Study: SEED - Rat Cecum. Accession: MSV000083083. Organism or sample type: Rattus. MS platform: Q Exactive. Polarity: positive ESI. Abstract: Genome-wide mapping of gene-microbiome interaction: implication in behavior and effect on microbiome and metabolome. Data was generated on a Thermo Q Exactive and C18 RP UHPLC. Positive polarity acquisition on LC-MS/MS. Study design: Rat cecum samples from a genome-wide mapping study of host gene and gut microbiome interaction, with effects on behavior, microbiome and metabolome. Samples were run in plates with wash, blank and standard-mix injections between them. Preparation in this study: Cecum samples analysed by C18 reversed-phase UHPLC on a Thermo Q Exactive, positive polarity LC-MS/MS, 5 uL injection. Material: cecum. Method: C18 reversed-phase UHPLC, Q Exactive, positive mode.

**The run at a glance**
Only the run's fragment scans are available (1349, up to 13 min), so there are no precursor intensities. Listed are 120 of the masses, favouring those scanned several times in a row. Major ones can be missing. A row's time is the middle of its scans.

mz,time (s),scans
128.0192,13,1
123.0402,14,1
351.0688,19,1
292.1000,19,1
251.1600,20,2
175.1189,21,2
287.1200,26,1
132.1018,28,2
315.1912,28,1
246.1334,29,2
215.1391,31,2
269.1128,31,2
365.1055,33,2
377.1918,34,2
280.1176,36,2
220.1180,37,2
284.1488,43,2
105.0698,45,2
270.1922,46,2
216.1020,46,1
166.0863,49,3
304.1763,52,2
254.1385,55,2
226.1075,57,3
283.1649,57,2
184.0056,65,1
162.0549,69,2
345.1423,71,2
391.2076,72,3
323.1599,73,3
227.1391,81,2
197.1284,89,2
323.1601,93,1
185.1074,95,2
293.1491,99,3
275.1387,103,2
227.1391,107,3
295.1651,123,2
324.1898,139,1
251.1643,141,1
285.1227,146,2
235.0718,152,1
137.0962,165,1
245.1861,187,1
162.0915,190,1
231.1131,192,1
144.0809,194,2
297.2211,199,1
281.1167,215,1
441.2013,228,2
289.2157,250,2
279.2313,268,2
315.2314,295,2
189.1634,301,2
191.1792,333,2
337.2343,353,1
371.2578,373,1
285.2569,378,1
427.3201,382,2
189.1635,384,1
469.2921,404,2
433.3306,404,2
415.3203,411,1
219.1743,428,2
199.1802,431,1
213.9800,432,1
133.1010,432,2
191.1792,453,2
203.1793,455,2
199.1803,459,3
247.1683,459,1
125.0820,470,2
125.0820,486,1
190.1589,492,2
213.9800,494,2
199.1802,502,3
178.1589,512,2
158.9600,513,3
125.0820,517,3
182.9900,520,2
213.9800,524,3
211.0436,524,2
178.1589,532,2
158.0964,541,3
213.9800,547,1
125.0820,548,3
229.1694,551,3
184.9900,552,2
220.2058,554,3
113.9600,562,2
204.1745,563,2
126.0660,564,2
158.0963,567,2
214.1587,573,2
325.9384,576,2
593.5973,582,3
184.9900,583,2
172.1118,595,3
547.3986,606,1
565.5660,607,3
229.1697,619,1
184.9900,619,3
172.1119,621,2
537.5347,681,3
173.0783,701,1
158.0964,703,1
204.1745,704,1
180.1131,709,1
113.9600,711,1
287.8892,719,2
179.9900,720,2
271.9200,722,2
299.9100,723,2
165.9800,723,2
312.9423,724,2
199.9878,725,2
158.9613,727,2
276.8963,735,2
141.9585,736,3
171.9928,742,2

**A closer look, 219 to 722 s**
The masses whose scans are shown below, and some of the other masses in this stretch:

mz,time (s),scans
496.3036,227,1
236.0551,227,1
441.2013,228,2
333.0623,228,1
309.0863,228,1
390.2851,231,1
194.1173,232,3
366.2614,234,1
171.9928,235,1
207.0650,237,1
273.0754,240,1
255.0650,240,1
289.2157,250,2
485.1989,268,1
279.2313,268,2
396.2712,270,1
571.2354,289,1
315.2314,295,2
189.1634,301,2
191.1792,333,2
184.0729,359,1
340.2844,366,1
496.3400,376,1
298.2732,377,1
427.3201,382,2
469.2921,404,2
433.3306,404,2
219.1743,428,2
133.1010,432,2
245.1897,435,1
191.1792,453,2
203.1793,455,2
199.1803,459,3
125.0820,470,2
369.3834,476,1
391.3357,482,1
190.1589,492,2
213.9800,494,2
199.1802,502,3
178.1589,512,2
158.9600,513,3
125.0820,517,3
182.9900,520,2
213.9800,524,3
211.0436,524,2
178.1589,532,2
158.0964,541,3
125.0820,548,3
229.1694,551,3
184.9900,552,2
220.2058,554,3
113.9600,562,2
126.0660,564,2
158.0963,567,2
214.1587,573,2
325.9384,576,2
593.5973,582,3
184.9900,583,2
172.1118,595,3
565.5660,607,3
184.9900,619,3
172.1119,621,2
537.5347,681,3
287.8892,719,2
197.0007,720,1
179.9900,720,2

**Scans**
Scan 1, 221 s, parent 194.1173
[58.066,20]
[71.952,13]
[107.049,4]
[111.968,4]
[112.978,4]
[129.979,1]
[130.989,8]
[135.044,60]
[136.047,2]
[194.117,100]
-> C11H16NO2+; most likely C11H16NO2 as [M]+. No structure assigned. (p = 0.81).
Fragment ions:
194.117 = C11H16NO2+ (precursor)
135.044 = C8H7O2+
107.049 = C7H7O+
58.066 = C3H8N+
Possible structures for C11H16NO2 [M]+ (probability):
0.48 (4-carboxyphenyl)methyl-trimethylazanium, C[N+](C)(C)Cc1ccc(C(=O)O)cc1
0.03 (3-carboxyphenyl)methyl-trimethylazanium, C[N+](C)(C)Cc1cccc(C(=O)O)c1
0.49 other

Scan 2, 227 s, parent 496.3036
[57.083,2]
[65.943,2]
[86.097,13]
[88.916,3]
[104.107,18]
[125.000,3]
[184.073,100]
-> [M+H]+ of PC 15:0, C23H46NO8P. (p = 0.94).
Fragment ions:
184.073 = C5H15NO4P+
104.107 = C5H14NO+
86.097 = C5H12N+

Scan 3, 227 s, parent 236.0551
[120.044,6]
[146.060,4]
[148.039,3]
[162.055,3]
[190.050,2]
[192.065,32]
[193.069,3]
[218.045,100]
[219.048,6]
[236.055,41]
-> C11H10NO5+; most likely C11H9NO5 as [M+H]+. No structure assigned. (p = 0.86).
Fragment ions:
236.055 = C11H10NO5+ (precursor)
218.045 = C11H8NO4+
192.065 = C10H10NO3+
146.060 = C9H8NO+
120.044 = C7H6NO+

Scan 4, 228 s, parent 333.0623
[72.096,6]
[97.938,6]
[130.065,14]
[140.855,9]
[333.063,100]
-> Ion formula C12H14N4NaO4S+; adduct and structure open. This ion alone may not settle the call.

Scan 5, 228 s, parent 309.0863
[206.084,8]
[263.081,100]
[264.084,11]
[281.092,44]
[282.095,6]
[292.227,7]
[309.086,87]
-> Likely Flazin, O=C(O)c1cc2c([nH]c3ccccc32)c(-c2ccc(CO)o2)n1 (C17H12N2O4, [M+H]+). (p = 0.74).
Fragment ions:
309.086 = C17H13N2O4+ (precursor)
281.092 = C16H13N2O3+
263.081 = C16H11N2O2+
Possible structures for C17H12N2O4 [M+H]+ (probability):
0.74 Flazin, O=C(O)c1cc2c([nH]c3ccccc32)c(-c2ccc(CO)o2)n1
0.26 other

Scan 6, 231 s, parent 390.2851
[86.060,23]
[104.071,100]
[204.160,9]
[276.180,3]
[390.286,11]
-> Precursor ion composition C20H40NO6+; no structure assigned.
Fragment ions:
390.286 = C20H40NO6+ (precursor)
204.160 = C10H22NO3+
104.071 = C4H10NO2+
86.060 = C4H8NO+

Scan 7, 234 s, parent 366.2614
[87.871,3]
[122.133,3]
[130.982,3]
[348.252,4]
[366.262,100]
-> Best ion formula, uncertain: C19H37NNaO4+. A better scan would help confirm this.

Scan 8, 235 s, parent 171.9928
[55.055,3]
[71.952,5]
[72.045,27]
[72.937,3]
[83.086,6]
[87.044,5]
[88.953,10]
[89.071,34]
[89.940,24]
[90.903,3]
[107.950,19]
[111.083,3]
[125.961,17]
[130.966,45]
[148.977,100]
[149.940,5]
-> Likely inorganic or metal-containing ion. (p = 0.80)

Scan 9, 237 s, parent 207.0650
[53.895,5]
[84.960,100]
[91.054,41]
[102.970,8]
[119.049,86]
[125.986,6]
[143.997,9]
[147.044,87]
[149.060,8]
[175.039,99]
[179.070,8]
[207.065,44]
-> Tentatively Sinapic acid, COc1cc(C=CC(=O)O)cc(OC)c1O (C11H12O5, [M+H-H2O]+). (p = 0.64). Class: Cinnamic acids and derivatives.
Fragment ions:
207.065 = C11H11O4+ (precursor)
179.070 = C10H11O3+
175.039 = C10H7O3+
149.060 = C9H9O2+
147.044 = C9H7O2+
119.049 = C8H7O+
91.054 = C7H7+
Possible structures for C11H12O5 [M+H-H2O]+ (probability):
0.64 Sinapic acid, COc1cc(C=CC(=O)O)cc(OC)c1O
0.36 other

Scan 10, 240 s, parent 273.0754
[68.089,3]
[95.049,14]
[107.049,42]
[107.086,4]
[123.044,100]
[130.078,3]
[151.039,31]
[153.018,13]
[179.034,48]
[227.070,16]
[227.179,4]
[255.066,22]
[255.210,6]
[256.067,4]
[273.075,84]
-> [M+H]+ of C15H12O5; a weak lead is BIDD:ER0071, O=C1c2c(O)cc(O)cc2OCC1c1ccc(O)cc1 or something close to it. (p = 0.52). Class: Isoflavonoids.
Fragment ions:
273.075 = C15H13O5+ (precursor)
227.070 = C14H11O3+
179.034 = C9H7O4+
153.018 = C7H5O4+
151.039 = C8H7O3+
123.044 = C7H7O2+
107.049 = C7H7O+
95.049 = C6H7O+
Possible structures for C15H12O5 [M+H]+ (probability):
0.42 BIDD:ER0071, O=C1c2c(O)cc(O)cc2OCC1c1ccc(O)cc1
0.18 6-Hydroxydihydrodaidzein, O=C1c2cc(O)c(O)cc2OCC1c1ccc(O)cc1
0.05 8-Hydroxydihydrodaidzein, O=C1c2ccc(O)c(O)c2OCC1c1ccc(O)cc1
0.04 7,8-dihydroxy-3-(4-hydroxyphenyl)-3,4-dihydrochromen-2-one, O=C1Oc2c(ccc(O)c2O)CC1c1ccc(O)cc1
0.31 other

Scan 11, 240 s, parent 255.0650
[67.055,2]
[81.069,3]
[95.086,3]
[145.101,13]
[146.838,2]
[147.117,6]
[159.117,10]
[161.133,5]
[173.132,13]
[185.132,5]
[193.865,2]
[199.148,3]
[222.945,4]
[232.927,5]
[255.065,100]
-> Ion formula C15H11O4+; adduct and structure open. This ion alone may not settle the call.

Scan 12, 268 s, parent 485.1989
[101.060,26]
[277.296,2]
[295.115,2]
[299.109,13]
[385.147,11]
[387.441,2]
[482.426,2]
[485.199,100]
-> C21H34NaO11+; most likely C21H34O11 as [M+Na]+. No structure assigned. (p = 0.96).
Fragment ions:
485.199 = C21H34NaO11+ (precursor)
385.147 = C16H26NaO9+
299.109 = C12H20NaO7+
295.115 = C13H20NaO6+
101.060 = C5H9O2+

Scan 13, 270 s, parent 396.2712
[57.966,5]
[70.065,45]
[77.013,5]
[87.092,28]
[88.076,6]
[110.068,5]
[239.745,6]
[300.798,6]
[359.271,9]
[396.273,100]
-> By mass alone: 88.076 C4H10NO+, 87.092 C4H11N2+, 70.065 C4H8N+. Commonly read as 70.065 (proline immonium), though other structures fit. No formula scored well. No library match.

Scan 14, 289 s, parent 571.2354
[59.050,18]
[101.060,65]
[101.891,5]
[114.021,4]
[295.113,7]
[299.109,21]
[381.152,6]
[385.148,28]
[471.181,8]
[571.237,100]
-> C25H40NaO13+; most likely C25H40O13 as [M+Na]+. No structure assigned. (p = 0.98). Class: Carboxylic acids and derivatives.
Fragment ions:
571.237 = C25H40NaO13+ (precursor)
381.152 = C17H26NaO8+
101.060 = C5H9O2+
59.050 = C3H7O+
Possible structures for C25H40O13 [M+Na]+ (probability):
0.13 COC(=O)CC(C)OC(=O)CC(C)OC(=O)CC(C)OC(=O)CC(C)OC(=O)CC(C)OC(=O)CC(C)O (in silico)
0.07 CCC(O)C(=O)OC(CC)C(=O)OC(CC)C(=O)OC(CC)C(=O)OC(CC)C(=O)OC(CC)C(=O)OC
0.80 other

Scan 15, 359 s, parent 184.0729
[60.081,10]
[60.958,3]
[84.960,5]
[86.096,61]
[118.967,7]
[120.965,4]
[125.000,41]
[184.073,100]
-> Ion formula C5H15NO4P+; adduct and structure open. (p = 1.00).
Fragment ions:
184.073 = C5H15NO4P+ (precursor)
125.000 = C2H6O4P+
86.096 = C5H12N+
60.081 = C3H10N+

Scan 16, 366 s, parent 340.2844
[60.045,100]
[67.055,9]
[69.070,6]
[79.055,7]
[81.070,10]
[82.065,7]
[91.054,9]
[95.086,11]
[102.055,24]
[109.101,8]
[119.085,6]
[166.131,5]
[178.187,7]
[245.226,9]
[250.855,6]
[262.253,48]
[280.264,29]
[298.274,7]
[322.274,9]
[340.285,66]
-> A weak lead: Cer 20:2;O2, C20H37NO3, [M+H]+. (p = 0.59).
Fragment ions:
340.285 = C20H38NO3+ (precursor)
322.274 = C20H36NO2+
298.274 = C18H36NO2+
280.264 = C18H34NO+
262.253 = C18H32N+
245.226 = C18H29+
119.085 = C9H11+
109.101 = C8H13+
102.055 = C4H8NO2+
95.086 = C7H11+
91.054 = C7H7+
82.065 = C5H8N+
81.070 = C6H9+
79.055 = C6H7+
69.070 = C5H9+
67.055 = C5H7+
60.045 = C2H6NO+

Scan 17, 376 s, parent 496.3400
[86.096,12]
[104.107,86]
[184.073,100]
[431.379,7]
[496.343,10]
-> Ion formula C24H51NO7P+; adduct and structure open. (p = 1.00). Class: Glycerophospholipids.
Fragment ions:
496.343 = C24H51NO7P+ (precursor)
184.073 = C5H15NO4P+
104.107 = C5H14NO+
86.096 = C5H12N+

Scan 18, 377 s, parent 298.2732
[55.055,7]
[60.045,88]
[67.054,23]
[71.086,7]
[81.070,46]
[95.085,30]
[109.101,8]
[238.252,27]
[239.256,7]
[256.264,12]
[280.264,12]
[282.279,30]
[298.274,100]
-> Ion formula C18H36NO2+; adduct and structure open. (p = 1.00).
Fragment ions:
298.274 = C18H36NO2+ (precursor)
280.264 = C18H34NO+
256.264 = C16H34NO+
238.252 = C16H32N+
109.101 = C8H13+
95.085 = C7H11+
81.070 = C6H9+
71.086 = C5H11+
67.054 = C5H7+
60.045 = C2H6NO+
55.055 = C4H7+

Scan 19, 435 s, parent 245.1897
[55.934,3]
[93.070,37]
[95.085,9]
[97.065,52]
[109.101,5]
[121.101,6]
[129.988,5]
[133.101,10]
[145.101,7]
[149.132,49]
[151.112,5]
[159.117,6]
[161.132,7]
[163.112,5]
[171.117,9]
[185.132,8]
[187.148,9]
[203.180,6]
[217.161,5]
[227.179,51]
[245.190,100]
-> Ion formula C17H25O+; adduct and structure open. (p = 1.00).
Fragment ions:
245.190 = C17H25O+ (precursor)
227.179 = C17H23+
203.180 = C15H23+
187.148 = C14H19+
185.132 = C14H17+
171.117 = C13H15+
163.112 = C11H15O+
161.132 = C12H17+
159.117 = C12H15+
151.112 = C10H15O+
149.132 = C11H17+
145.101 = C11H13+
133.101 = C10H13+
121.101 = C9H13+
109.101 = C8H13+
97.065 = C6H9O+
95.085 = C7H11+
93.070 = C7H9+

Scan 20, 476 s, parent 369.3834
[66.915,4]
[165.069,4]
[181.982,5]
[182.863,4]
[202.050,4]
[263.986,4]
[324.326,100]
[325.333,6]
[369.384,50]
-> C23H49N2O+; most likely C23H48N2O as [M+H]+. No structure assigned. (p = 0.89).
Fragment ions:
369.384 = C23H49N2O+ (precursor)
324.326 = C21H42NO+
Possible structures for C23H48N2O [M+H]+ (probability):
0.46 Stearamidopropyl dimethylamine, CCCCCCCCCCCCCCCCCC(=O)NCCCN(C)C
0.18 N-[3-(dimethylamino)propyl]-16-methylheptadecanamide, CC(C)CCCCCCCCCCCCCCC(=O)NCCCN(C)C
0.09 N-[1-(dimethylamino)propan-2-yl]octadecanamide, CCCCCCCCCCCCCCCCCC(=O)NC(C)CN(C)C
0.03 N-[3-(ethylamino)propyl]octadecanamide, CCCCCCCCCCCCCCCCCC(=O)NCCCNCC
0.24 other

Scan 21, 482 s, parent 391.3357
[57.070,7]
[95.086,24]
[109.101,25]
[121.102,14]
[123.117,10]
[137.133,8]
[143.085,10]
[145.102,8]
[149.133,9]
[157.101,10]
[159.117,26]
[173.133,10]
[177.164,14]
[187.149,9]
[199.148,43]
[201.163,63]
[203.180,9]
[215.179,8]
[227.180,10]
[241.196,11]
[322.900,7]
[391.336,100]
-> Ion formula C29H43+; adduct and structure open. This ion alone may not settle the call. (p = 0.93).
Fragment ions:
391.336 = C29H43+ (precursor)
215.179 = C16H23+
203.180 = C15H23+
201.163 = C15H21+
199.148 = C15H19+
187.149 = C14H19+
177.164 = C13H21+
173.133 = C13H17+
159.117 = C12H15+
157.101 = C12H13+
149.133 = C11H17+
145.102 = C11H13+
143.085 = C11H11+
137.133 = C10H17+
123.117 = C9H15+
121.102 = C9H13+
109.101 = C8H13+
95.086 = C7H11+
57.070 = C4H9+

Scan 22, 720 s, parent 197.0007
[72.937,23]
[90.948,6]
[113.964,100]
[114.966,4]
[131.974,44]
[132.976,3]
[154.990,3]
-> Likely inorganic or metal-containing ion. (p = 0.80)

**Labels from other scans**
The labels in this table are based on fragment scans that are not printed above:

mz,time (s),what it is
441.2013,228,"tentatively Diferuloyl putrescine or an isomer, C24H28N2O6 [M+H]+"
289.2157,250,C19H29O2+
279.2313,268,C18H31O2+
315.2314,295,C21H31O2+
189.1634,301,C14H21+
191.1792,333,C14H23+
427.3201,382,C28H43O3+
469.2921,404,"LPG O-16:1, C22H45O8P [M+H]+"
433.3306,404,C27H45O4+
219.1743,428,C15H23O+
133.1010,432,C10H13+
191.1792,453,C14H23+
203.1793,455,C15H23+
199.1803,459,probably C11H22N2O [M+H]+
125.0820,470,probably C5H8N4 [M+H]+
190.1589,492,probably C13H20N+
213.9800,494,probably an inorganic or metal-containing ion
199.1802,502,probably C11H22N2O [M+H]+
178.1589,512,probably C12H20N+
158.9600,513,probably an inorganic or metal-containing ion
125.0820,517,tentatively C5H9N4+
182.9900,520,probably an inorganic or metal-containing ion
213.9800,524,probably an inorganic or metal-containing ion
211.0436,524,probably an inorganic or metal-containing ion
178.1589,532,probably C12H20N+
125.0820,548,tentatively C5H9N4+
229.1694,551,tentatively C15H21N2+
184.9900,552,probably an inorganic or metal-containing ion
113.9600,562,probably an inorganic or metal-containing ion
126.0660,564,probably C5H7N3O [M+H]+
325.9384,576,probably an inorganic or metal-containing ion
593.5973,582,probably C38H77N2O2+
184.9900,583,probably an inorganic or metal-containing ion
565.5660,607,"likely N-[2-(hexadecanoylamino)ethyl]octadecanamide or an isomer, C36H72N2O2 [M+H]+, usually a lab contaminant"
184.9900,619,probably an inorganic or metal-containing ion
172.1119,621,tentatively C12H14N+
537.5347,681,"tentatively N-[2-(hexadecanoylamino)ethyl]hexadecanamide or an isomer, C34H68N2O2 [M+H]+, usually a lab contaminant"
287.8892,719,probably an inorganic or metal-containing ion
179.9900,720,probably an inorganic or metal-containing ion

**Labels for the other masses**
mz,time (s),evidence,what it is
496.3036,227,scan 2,"PC 15:0, C23H46NO8P [M+H]+"
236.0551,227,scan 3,probably C11H9NO5 [M+H]+
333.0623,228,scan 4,probably C12H14N4NaO4S+
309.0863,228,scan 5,"likely Flazin, C17H12N2O4 [M+H]+"
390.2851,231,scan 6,C20H40NO6+
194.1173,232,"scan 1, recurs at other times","probably C11H16NO2 [M]+ (perhaps background, or a peak's tail)"
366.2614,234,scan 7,tentatively C19H37NNaO4+
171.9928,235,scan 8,probably an inorganic or metal-containing ion
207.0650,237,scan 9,"tentatively Sinapic acid, C11H12O5 [M+H-H2O]+"
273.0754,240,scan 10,"tentatively BIDD:ER0071 or an isomer, C15H12O5 [M+H]+"
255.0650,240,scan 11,probably C15H11O4+
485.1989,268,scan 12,probably C21H34O11 [M+Na]+
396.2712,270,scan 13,unknown
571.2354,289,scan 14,probably C25H40O13 [M+Na]+
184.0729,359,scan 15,C5H15NO4P+
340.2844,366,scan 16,"tentatively Cer 20:2;O2, C20H37NO3 [M+H]+"
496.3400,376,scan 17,C24H51NO7P+
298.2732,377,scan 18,C18H36NO2+
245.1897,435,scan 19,C17H25O+
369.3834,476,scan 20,probably C23H48N2O [M+H]+
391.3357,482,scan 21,probably C29H43+
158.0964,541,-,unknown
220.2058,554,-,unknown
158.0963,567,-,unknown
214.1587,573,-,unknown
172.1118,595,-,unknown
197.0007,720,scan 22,probably an inorganic or metal-containing ion